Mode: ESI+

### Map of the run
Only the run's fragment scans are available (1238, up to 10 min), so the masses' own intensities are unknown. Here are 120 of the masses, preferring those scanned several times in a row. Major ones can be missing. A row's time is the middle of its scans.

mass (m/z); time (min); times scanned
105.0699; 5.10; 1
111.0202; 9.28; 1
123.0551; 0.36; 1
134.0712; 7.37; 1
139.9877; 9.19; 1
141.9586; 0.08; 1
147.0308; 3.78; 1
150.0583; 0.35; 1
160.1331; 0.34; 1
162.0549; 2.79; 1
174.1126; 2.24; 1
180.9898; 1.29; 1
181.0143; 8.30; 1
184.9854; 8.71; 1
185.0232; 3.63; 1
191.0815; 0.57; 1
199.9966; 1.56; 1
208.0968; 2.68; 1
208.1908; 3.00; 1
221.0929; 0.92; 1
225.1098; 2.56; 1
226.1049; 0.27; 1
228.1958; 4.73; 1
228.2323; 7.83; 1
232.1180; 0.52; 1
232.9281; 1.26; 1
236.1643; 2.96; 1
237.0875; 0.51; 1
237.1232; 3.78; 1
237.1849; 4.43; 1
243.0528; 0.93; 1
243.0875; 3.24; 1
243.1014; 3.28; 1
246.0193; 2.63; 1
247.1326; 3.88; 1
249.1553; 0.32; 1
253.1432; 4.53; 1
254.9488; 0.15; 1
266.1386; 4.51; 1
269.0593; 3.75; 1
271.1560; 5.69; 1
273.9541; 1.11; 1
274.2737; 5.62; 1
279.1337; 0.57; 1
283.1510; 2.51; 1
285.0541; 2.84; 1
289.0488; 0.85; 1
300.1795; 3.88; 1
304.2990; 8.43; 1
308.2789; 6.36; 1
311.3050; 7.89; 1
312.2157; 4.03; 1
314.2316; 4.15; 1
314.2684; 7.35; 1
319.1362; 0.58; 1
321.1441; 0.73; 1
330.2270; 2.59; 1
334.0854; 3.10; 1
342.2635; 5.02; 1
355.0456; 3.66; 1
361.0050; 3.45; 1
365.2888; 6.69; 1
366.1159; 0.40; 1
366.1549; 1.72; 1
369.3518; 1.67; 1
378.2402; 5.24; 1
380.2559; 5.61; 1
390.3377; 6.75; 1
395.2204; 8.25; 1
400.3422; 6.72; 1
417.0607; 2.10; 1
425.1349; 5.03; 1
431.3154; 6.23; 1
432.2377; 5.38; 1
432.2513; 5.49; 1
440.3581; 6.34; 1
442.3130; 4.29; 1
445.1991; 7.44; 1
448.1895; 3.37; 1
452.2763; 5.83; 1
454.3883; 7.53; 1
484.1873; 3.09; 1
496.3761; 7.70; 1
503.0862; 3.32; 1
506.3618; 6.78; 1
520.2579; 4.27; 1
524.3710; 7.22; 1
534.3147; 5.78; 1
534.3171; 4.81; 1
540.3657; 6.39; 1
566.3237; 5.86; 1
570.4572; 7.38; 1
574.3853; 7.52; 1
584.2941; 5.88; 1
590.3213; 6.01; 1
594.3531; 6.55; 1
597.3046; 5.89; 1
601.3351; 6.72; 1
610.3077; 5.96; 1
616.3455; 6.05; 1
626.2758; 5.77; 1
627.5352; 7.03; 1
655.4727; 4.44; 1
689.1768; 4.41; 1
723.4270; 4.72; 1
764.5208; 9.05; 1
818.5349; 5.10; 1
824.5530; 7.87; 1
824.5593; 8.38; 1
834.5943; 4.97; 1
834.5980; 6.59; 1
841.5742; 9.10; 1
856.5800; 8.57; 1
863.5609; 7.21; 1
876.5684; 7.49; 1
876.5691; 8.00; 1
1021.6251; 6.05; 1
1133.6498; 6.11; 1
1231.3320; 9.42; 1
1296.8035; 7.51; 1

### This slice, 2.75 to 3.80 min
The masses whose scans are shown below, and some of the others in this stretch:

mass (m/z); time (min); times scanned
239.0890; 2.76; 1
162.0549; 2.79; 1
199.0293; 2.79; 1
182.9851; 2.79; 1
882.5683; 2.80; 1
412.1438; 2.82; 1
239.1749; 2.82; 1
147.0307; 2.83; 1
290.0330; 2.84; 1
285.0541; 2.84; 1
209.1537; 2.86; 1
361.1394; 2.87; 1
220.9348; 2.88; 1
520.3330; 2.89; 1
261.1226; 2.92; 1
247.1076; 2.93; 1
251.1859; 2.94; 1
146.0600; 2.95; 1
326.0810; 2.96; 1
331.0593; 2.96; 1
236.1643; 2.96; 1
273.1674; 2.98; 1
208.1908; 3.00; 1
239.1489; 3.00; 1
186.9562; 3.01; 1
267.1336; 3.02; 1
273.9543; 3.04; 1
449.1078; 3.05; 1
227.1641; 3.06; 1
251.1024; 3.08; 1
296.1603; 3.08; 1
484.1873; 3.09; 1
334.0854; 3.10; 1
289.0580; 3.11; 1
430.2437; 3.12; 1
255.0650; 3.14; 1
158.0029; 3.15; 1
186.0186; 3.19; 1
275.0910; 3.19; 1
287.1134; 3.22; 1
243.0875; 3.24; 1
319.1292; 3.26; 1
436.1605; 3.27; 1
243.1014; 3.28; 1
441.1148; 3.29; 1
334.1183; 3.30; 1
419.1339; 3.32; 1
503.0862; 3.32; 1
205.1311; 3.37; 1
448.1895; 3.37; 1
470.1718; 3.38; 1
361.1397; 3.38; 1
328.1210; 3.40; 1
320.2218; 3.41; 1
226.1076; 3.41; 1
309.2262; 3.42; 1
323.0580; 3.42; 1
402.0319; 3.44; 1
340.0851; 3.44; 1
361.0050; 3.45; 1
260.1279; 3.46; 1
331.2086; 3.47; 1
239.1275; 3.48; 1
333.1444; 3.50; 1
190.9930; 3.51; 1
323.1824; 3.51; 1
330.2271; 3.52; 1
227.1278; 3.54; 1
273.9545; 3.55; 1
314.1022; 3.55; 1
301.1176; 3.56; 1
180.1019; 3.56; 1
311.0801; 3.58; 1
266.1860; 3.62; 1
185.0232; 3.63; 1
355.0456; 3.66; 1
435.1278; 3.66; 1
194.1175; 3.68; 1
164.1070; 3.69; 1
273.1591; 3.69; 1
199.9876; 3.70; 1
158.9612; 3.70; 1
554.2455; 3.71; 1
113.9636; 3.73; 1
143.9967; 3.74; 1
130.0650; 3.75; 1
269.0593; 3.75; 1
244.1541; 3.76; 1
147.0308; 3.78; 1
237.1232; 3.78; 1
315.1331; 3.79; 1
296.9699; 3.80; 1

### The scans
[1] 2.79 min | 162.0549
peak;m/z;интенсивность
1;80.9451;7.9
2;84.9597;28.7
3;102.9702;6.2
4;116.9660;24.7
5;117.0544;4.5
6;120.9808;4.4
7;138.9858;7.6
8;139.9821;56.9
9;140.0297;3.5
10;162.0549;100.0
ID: Likely magnesium adduct ion: MgC3H12N3OS+.

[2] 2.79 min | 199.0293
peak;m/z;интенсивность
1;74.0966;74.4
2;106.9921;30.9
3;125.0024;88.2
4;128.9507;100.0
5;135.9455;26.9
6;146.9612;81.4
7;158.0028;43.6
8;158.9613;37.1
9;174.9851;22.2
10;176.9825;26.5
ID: Reads as inorganic or metal-containing ion. This scan alone may not settle the call.

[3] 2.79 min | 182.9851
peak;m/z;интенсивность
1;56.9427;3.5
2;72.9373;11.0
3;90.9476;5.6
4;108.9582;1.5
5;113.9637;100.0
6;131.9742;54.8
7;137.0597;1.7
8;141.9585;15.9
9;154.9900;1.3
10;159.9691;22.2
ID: Reads as inorganic or metal-containing ion.

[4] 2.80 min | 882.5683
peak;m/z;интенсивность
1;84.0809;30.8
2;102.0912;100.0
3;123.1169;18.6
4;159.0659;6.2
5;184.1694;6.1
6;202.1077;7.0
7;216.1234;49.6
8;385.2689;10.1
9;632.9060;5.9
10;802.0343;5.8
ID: Fragments with one fitting formula: 123.1169 C9H15+, 102.0912 C5H12NO+, 84.0809 C5H10N+.

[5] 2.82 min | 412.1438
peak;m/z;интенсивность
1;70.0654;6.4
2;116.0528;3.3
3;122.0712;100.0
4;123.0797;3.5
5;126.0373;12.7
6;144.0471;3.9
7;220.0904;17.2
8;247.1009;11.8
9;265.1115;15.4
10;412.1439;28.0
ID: Fragments with one fitting formula: 122.0712 C6H8N3+, 70.0654 C4H8N+. Candidate ion formulas, none certain: C20H22N5O3S+ 0.45.

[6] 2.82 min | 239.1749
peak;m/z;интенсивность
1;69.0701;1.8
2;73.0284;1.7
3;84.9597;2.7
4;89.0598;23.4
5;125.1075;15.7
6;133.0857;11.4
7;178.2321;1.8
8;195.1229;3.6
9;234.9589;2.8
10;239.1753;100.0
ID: Best ion formula, uncertain: C13H23N2O2+.
Peak formulas, by exact mass: 69.0701 C5H9+; 73.0284 C3H5O2+; 125.1075 C7H13N2+; 239.1753 C13H23N2O2+ (precursor)

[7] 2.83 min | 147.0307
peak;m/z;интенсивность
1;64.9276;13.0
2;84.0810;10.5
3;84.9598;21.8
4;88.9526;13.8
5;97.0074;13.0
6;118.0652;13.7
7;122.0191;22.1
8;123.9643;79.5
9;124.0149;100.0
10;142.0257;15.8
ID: Not annotated.

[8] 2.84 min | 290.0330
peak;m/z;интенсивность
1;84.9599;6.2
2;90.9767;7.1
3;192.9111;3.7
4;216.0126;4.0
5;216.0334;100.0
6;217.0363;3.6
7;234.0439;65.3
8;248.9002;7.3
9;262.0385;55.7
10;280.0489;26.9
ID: Likely calcium adduct ion: CaC12H12NO5+.

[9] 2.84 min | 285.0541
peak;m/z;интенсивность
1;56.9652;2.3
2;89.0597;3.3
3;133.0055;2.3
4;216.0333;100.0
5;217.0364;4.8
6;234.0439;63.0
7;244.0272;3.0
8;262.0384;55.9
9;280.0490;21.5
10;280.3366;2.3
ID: Likely calcium adduct ion: CaC13H13N2O3+.

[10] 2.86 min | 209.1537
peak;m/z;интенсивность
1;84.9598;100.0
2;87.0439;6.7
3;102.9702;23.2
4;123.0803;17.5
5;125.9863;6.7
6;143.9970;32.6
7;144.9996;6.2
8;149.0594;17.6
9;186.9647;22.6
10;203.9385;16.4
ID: Composition C13H21O2+; not identified further. This scan alone may not settle the call. Much of the strong signal is not assigned to this ion.

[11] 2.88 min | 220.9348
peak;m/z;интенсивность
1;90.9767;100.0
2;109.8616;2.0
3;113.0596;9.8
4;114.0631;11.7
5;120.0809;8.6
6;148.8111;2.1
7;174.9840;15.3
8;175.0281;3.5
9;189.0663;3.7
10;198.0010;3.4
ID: Not annotated.

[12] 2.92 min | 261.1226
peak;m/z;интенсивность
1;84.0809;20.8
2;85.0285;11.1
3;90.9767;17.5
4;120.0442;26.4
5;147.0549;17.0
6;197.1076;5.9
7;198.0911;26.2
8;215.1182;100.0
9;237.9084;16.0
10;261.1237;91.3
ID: Best ion formula, uncertain: C14H17N2O3+. This ion alone may not settle the call.
Peak formulas, by exact mass: 84.0809 C5H10N+; 85.0285 C4H5O2+; 120.0442 C7H6NO+; 147.0549 C8H7N2O+; 197.1076 C13H13N2+ (loss of CH2O2 + H2O); 198.0911 C13H12NO+ (loss of CH5NO2); 215.1182 C13H15N2O+ (loss of CH2O2); 261.1237 C14H17N2O3+ (precursor)

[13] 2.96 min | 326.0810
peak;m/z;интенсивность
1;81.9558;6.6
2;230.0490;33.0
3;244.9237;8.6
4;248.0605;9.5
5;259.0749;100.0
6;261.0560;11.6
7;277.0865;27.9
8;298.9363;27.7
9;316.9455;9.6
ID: Candidate ion formulas, none certain: C15H18Cl2N3O+ 0.13.

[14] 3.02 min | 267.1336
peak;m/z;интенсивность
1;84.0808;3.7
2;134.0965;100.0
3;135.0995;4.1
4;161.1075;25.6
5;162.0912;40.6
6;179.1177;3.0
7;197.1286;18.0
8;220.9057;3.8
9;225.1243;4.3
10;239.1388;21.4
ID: Likely formula C13H18N2O4 ([M+H]+, ion C13H19N2O4+). Class: Carboxylic acids and derivatives.
Possible structures for C13H18N2O4 [M+H]+ (probability): 19% CC(=O)NC(CCCCn1cccc1C=O)C(=O)O (in silico); 81% none of these
Peak formulas, by exact mass: 134.0965 C9H12N+; 161.1075 C10H13N2+; 162.0912 C10H12NO+; 197.1286 C10H17N2O2+ (loss of C3H2O2); 225.1243 C11H17N2O3+ (loss of C2H2O); 239.1388 C12H19N2O3+ (loss of CO)

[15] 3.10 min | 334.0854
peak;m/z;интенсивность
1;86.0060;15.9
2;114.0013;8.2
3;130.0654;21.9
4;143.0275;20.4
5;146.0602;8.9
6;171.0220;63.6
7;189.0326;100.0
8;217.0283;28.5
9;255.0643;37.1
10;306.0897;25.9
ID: Best ion formula, uncertain: C15H16N3O4S+.
Peak formulas, by exact mass: 86.0060 C3H4NS+; 114.0013 C4H4NOS+; 130.0654 C9H8N+; 143.0275 C5H7N2OS+; 146.0602 C9H8NO+; 217.0283 C7H9N2O4S+; 306.0897 C14H16N3O3S+ (loss of CO)

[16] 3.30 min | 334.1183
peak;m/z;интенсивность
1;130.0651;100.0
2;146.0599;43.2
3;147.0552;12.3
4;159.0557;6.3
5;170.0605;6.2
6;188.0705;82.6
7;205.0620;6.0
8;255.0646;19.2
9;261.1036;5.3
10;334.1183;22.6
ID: Likely formula C19H15N3O3 ([M+H]+, ion C19H16N3O3+).
Peak formulas, by exact mass: 130.0651 C9H8N+; 146.0599 C9H8NO+; 147.0552 C8H7N2O+; 159.0557 C9H7N2O+; 170.0605 C11H8NO+; 188.0705 C11H10NO2+; 255.0646 C13H9N3O3+•; 334.1183 C19H16N3O3+ (precursor)

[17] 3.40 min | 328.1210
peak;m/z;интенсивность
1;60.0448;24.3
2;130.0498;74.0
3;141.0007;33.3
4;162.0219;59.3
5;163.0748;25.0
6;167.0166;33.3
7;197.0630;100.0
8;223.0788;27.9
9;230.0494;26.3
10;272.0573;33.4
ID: Likely formula C15H21NO5S ([M+H]+, ion C15H22NO5S+). Class: Carboxylic acids and derivatives.
Possible structures for C15H21NO5S [M+H]+ (probability): 9% CC(=O)NC(CSc1cc(O)c(C(C)(C)C)cc1O)C(=O)O (in silico); 3% CC(=O)NC(CSc1c(O)ccc(O)c1C(C)(C)C)C(=O)O (in silico); 88% none of these
Peak formulas, by exact mass: 60.0448 C2H6NO+; 130.0498 C5H8NO3+; 141.0007 C6H5O2S+; 162.0219 C5H8NO3S+; 163.0748 C10H11O2+; 167.0166 C8H7O2S+; 197.0630 C10H13O2S+; 223.0788 C12H15O2S+

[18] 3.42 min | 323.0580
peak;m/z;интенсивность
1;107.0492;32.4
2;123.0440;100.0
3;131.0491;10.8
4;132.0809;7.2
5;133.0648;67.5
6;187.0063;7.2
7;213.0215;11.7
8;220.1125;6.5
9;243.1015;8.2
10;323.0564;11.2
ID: Likely formula C15H14O6S ([M+H]+, ion C15H15O6S+).
Possible structures for C15H14O6S [M+H]+ (probability): 31% O=S(=O)(O)Oc1ccc(C2COc3cc(O)ccc3C2)cc1; 69% none of these
Peak formulas, by exact mass: 107.0492 C7H7O+; 123.0440 C7H7O2+; 131.0491 C9H7O+; 133.0648 C9H9O+; 187.0063 C7H7O4S+; 213.0215 C9H9O4S+; 243.1015 C15H15O3+ (loss of SO3); 323.0564 C15H15O6S+ (precursor)

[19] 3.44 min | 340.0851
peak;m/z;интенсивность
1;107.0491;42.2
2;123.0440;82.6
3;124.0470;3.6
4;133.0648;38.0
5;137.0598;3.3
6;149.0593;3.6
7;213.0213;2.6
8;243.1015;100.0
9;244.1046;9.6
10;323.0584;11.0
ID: Comes out with scan 18, and the two masses fit one molecule, C15H14O6S, as [M+H]+ there and [M+NH4]+ here. So this ion is probably C15H18NO6S+.
Possible structures for C15H14O6S [M+NH4]+ (probability): 24% O=S(=O)(O)Oc1ccc(C2COc3cc(O)ccc3C2)cc1; 3% O=S(=O)(O)Oc1cccc(C2COc3cc(O)ccc3C2)c1 (in silico); 3% O=S(=O)(O)Oc1ccc2c(c1)OCC(c1ccc(O)cc1)C2 (in silico); 70% none of these
Peak formulas, by exact mass: 107.0491 C7H7O+; 123.0440 C7H7O2+; 133.0648 C9H9O+; 243.1015 C15H15O3+ (loss of H3NO3S); 323.0584 C15H15O6S+ (loss of NH3)

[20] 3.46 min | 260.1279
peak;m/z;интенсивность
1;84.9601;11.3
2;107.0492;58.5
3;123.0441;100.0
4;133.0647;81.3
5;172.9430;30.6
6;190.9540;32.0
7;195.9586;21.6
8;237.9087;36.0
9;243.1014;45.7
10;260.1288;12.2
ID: Composition C15H18NO3+; not identified further.
Peak formulas, by exact mass: 107.0492 C7H7O+; 123.0441 C7H7O2+; 133.0647 C9H9O+; 243.1014 C15H15O3+ (loss of NH3); 260.1288 C15H18NO3+ (precursor)

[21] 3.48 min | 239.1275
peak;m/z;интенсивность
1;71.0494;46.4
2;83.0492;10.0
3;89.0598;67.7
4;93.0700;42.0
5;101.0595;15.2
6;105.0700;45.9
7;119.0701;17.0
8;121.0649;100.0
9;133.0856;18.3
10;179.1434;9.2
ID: Likely formula C13H18O4 ([M+H]+, ion C13H19O4+).
Possible structures for C13H18O4 [M+H]+ (probability): 21% Cc1ccc(C2OCC(CO)(CO)CO2)cc1; 3% [2-benzyl-5-(hydroxymethyl)-1,3-dioxan-5-yl]methanol, OCC1(CO)COC(Cc2ccccc2)OC1; 76% none of these
Peak formulas, by exact mass: 71.0494 C4H7O+; 83.0492 C5H7O+; 89.0598 C4H9O2+; 93.0700 C7H9+; 101.0595 C5H9O2+; 105.0700 C8H9+; 119.0701 C5H11O3+; 121.0649 C8H9O+; 133.0856 C6H13O3+

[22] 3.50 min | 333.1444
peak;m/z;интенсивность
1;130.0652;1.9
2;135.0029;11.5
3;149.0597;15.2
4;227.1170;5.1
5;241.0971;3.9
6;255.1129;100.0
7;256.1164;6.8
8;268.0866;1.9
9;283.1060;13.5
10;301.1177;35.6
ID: Likely formula C17H20N2O5 ([M+H]+, ion C17H21N2O5+).
Peak formulas, by exact mass: 135.0029 C2H3N2O5+; 149.0597 C9H9O2+; 227.1170 C14H15N2O+; 255.1129 C15H15N2O2+ (loss of C2H6O3); 301.1177 C16H17N2O4+ (loss of CH4O)

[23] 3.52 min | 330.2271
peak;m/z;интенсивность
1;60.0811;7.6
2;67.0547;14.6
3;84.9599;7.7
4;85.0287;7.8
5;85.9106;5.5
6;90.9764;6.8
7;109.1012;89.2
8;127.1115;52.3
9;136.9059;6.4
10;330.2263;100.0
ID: Composition C17H32NO5+; not identified further.
Peak formulas, by exact mass: 60.0811 C3H10N+; 67.0547 C5H7+; 85.0287 C4H5O2+; 109.1012 C8H13+; 127.1115 C8H15O+; 330.2263 C17H32NO5+ (precursor)

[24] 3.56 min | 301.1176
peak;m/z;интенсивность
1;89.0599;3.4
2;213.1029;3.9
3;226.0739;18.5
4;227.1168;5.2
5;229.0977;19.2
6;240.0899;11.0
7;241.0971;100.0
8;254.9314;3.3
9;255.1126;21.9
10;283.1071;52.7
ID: Composition C16H17N2O4+; not identified further.
Peak formulas, by exact mass: 226.0739 C13H10N2O2+•; 229.0977 C13H13N2O2+ (loss of C3H4O2); 240.0899 C14H12N2O2+•; 241.0971 C14H13N2O2+ (loss of C2H4O2); 255.1126 C15H15N2O2+ (loss of CH2O2); 283.1071 C16H15N2O3+ (loss of H2O)

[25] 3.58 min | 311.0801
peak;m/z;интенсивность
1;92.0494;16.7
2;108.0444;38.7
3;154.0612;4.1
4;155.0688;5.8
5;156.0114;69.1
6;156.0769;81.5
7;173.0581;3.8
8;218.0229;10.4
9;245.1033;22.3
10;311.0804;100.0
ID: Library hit: Sulfadimethoxine; C12H14N4O4S; [M+H]+; COc1cc(NS(=O)(=O)c2ccc(N)cc2)nc(OC)n1. Ambiguous: Sulfadoxine (COc1ncnc(NS(=O)(=O)c2ccc(N)cc2)c1OC) fits too. Class: Benzene and substituted derivatives.
Peak formulas, by exact mass: 92.0494 C6H6N+; 108.0444 C6H6NO+; 154.0612 C6H8N3O2+; 156.0114 C6H6NO2S+; 156.0769 C6H10N3O2+; 218.0229 C6H8N3O4S+ (loss of C6H7N); 245.1033 C12H13N4O2+ (loss of H2O2S); 311.0804 C12H15N4O4S+ (precursor)

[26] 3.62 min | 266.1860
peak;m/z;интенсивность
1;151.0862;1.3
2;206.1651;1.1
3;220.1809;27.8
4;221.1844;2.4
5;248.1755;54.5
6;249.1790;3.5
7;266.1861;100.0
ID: Likely formula C14H23N3O2 ([M+H]+, ion C14H24N3O2+).
Peak formulas, by exact mass: 220.1809 C13H22N3+ (loss of CH2O2); 248.1755 C14H22N3O+ (loss of H2O); 266.1861 C14H24N3O2+ (precursor)

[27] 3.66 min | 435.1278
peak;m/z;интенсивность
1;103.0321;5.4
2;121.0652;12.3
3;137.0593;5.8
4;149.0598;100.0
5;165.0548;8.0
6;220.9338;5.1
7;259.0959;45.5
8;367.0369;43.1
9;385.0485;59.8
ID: Likely formula C21H22O10 ([M+H]+, ion C21H23O10+).
Possible structures for C21H22O10 [M+H]+ (probability): 38% CC(C(=O)c1ccc(OC2OC(C(=O)O)C(O)C(O)C2O)cc1O)c1ccc(O)cc1; 62% none of these
Peak formulas, by exact mass: 121.0652 C8H9O+; 137.0593 C8H9O2+; 149.0598 C9H9O2+; 165.0548 C9H9O3+; 259.0959 C15H15O4+

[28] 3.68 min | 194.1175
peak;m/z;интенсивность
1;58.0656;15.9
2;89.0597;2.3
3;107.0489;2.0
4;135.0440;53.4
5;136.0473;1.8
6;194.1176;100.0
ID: Tentatively (4-carboxyphenyl)methyl-trimethylazanium, C[N+](C)(C)Cc1ccc(C(=O)O)cc1 (C11H16NO2, [M]+).
Possible structures for C11H16NO2 [M]+ (probability): 58% (4-carboxyphenyl)methyl-trimethylazanium, C[N+](C)(C)Cc1ccc(C(=O)O)cc1; 6% (3-carboxyphenyl)methyl-trimethylazanium, C[N+](C)(C)Cc1cccc(C(=O)O)c1; 36% none of these
Peak formulas, by exact mass: 58.0656 C3H8N+; 135.0440 C8H7O2+ (loss of C3H9N); 194.1176 C11H16NO2+ (precursor)

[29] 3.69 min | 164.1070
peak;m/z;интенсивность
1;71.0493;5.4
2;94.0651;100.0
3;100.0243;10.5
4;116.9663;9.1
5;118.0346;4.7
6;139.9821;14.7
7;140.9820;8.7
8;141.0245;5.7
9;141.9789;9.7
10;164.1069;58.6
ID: Likely formula C10H13NO ([M+H]+, ion C10H14NO+).
Possible structures for C10H13NO [M+H]+ (probability): 43% N-phenylbutanamide, CCCC(=O)Nc1ccccc1; 3% 2-methyl-N-phenylpropanamide, CC(C)C(=O)Nc1ccccc1; 54% none of these
Peak formulas, by exact mass: 71.0493 C4H7O+ (loss of C6H7N); 94.0651 C6H8N+ (loss of C4H6O); 164.1069 C10H14NO+ (precursor)

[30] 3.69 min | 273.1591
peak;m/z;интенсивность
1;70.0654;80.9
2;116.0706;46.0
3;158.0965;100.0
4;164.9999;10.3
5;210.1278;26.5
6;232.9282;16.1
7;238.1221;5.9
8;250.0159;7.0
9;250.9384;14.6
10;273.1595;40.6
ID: Best ion formula, uncertain: C16H21N2O2+.
Peak formulas, by exact mass: 70.0654 C4H8N+; 116.0706 C5H10NO2+; 158.0965 C11H12N+; 210.1278 C15H16N+ (loss of CH5NO2); 238.1221 C16H16NO+ (loss of H2O + NH3); 273.1595 C16H21N2O2+ (precursor)

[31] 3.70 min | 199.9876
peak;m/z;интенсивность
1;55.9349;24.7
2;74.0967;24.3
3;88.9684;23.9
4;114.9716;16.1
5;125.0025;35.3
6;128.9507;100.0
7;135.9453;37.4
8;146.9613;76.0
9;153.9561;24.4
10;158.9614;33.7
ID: Reads as inorganic or metal-containing ion.

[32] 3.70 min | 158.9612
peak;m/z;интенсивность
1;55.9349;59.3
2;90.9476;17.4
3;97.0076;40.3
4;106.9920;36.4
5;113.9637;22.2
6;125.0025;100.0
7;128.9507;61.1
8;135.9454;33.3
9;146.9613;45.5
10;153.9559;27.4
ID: Reads as inorganic or metal-containing ion.

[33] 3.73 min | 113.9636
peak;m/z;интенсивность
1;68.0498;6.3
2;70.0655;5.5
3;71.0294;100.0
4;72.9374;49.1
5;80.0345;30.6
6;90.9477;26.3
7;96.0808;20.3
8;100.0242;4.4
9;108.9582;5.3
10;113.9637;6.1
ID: Likely iron adduct ion: FeC2H4NO+. This scan alone may not settle the call.

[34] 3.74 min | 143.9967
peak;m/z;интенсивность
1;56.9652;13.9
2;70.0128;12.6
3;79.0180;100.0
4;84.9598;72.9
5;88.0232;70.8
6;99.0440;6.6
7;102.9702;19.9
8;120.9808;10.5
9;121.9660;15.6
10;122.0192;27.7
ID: Reads as inorganic or metal-containing ion. This scan alone may not settle the call.

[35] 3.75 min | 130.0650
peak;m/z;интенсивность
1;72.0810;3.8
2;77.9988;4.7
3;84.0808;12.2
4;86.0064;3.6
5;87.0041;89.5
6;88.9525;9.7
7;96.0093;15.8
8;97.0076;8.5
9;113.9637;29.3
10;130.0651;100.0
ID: Best ion formula, uncertain: C9H8N+. May be an in-source fragment. Much of the strong signal is not assigned to this ion.

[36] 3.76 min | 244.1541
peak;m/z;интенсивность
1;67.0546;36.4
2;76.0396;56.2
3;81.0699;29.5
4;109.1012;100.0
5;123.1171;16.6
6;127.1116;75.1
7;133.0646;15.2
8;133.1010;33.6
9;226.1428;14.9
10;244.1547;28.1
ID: Composition C12H22NO4+; not identified further. Class: Carboxylic acids and derivatives.
Peak formulas, by exact mass: 67.0546 C5H7+; 76.0396 C2H6NO2+; 81.0699 C6H9+; 109.1012 C8H13+; 123.1171 C9H15+; 127.1116 C8H15O+; 133.0646 C9H9O+; 133.1010 C10H13+; 244.1547 C12H22NO4+ (precursor)

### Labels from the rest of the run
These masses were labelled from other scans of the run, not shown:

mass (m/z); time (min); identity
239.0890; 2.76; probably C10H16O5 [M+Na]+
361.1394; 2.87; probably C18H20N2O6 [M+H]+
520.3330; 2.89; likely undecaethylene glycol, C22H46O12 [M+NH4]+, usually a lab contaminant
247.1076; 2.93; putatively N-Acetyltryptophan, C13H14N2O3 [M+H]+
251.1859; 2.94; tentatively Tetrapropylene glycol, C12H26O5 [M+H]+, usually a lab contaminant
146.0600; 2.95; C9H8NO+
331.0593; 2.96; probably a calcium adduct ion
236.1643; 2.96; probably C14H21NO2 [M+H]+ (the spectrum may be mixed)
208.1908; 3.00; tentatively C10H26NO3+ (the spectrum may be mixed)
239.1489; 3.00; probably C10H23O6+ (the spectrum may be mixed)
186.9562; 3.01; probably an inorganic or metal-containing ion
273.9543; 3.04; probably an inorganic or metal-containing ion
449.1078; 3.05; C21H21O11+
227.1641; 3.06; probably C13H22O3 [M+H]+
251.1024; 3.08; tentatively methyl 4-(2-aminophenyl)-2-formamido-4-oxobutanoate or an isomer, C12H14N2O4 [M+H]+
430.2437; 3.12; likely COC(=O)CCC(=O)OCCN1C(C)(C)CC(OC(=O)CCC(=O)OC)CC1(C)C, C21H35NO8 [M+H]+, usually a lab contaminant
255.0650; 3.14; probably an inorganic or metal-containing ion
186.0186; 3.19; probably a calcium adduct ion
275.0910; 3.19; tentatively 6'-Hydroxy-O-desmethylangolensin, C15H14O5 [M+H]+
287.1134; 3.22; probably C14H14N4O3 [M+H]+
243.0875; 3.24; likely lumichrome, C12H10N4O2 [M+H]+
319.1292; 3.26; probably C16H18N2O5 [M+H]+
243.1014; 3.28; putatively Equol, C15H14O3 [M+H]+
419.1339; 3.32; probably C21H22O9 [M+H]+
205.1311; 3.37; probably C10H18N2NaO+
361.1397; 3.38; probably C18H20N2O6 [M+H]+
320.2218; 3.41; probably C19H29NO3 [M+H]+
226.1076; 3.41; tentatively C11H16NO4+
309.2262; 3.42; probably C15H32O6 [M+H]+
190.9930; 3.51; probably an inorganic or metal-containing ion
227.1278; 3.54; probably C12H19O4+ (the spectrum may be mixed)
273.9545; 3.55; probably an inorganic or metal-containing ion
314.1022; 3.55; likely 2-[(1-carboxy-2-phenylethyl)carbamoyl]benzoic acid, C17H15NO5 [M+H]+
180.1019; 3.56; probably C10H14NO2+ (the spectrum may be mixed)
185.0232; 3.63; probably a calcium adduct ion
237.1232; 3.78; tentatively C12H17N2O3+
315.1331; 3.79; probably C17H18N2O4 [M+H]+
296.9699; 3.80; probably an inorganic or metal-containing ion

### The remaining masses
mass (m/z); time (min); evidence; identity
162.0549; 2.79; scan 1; probably a magnesium adduct ion
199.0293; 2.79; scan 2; probably an inorganic or metal-containing ion
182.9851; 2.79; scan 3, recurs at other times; probably an inorganic or metal-containing ion (perhaps background, or a peak's tail)
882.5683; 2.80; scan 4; unlabelled
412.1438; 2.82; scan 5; unlabelled
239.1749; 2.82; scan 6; tentatively C13H23N2O2+
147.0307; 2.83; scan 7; unlabelled
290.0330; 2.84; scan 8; probably a calcium adduct ion
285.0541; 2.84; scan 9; probably a calcium adduct ion
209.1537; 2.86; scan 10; probably C13H21O2+ (the spectrum may be mixed)
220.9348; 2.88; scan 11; unlabelled
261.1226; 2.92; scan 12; tentatively C14H17N2O3+
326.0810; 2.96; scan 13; unlabelled
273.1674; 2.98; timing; probably [M+Na]+ of the molecule that gives 251.1859 (tentatively Tetrapropylene glycol), usually a lab contaminant
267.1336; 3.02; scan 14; probably C13H18N2O4 [M+H]+
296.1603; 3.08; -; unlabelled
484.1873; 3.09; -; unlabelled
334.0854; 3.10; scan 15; tentatively C15H16N3O4S+
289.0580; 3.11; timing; probably [M+K]+ of the molecule that gives 251.1024 (C12H14N2O4)
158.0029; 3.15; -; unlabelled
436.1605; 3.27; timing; probably [M+NH4]+ of the molecule that gives 419.1339 (C21H22O9)
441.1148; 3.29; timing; probably [M+Na]+ of the molecule that gives 419.1339 (C21H22O9)
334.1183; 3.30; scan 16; probably C19H15N3O3 [M+H]+
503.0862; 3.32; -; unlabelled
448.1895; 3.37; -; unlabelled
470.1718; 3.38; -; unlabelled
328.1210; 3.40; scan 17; probably C15H21NO5S [M+H]+
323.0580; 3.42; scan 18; probably C15H14O6S [M+H]+
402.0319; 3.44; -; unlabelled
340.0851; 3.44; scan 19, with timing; probably [M+NH4]+ of the molecule that gives 323.0580 (C15H14O6S)
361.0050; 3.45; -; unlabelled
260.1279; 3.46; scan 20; C15H18NO3+
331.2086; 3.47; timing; probably [M+Na]+ of the molecule that gives 309.2262 (C15H32O6)
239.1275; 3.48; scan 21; probably C13H18O4 [M+H]+
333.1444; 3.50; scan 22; probably C17H20N2O5 [M+H]+
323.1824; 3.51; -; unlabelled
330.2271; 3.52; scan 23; C17H32NO5+
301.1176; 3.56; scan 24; C16H17N2O4+
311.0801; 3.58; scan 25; putatively Sulfadimethoxine or an isomer, C12H14N4O4S [M+H]+, often an added standard
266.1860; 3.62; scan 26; probably C14H23N3O2 [M+H]+
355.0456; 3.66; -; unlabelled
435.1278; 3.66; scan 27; probably C21H22O10 [M+H]+
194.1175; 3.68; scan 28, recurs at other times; tentatively (4-carboxyphenyl)methyl-trimethylazanium, C11H16NO2 [M]+, usually a lab contaminant (perhaps background, or a peak's tail)
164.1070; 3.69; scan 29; probably C10H13NO [M+H]+
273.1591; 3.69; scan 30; tentatively C16H21N2O2+
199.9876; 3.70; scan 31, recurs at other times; probably an inorganic or metal-containing ion (perhaps background, or a peak's tail)
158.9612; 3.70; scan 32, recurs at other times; probably an inorganic or metal-containing ion (perhaps background, or a peak's tail)
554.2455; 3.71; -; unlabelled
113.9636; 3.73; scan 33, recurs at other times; probably an iron adduct ion (perhaps background, or a peak's tail)
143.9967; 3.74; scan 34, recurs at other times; probably an inorganic or metal-containing ion (perhaps background, or a peak's tail)
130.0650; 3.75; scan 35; tentatively C9H8N+ (the spectrum may be mixed)
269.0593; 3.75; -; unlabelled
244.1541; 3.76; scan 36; C12H22NO4+
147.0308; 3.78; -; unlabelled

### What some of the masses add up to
- At 2.94 min, 2 masses probably come from one molecule, tentatively Tetrapropylene glycol (C12H26O5), usually a lab contaminant: 251.1859 [M+H]+ and 273.1674 [M+Na]+.
- At 3.08 min, 2 masses probably come from one molecule, tentatively methyl 4-(2-aminophenyl)-2-formamido-4-oxobutanoate or an isomer (C12H14N2O4): 251.1024 [M+H]+ and 289.0580 [M+K]+.
- At 3.32 min, 3 masses probably come from one molecule, C21H22O9: 419.1339 [M+H]+, 441.1148 [M+Na]+ and 436.1605 [M+NH4]+.
- At 3.42 min, 2 masses probably come from one molecule, C15H32O6: 309.2262 [M+H]+ and 331.2086 [M+Na]+.
- At 3.42 min, 2 masses probably come from one molecule, C15H14O6S: 323.0580 [M+H]+ and 340.0851 [M+NH4]+.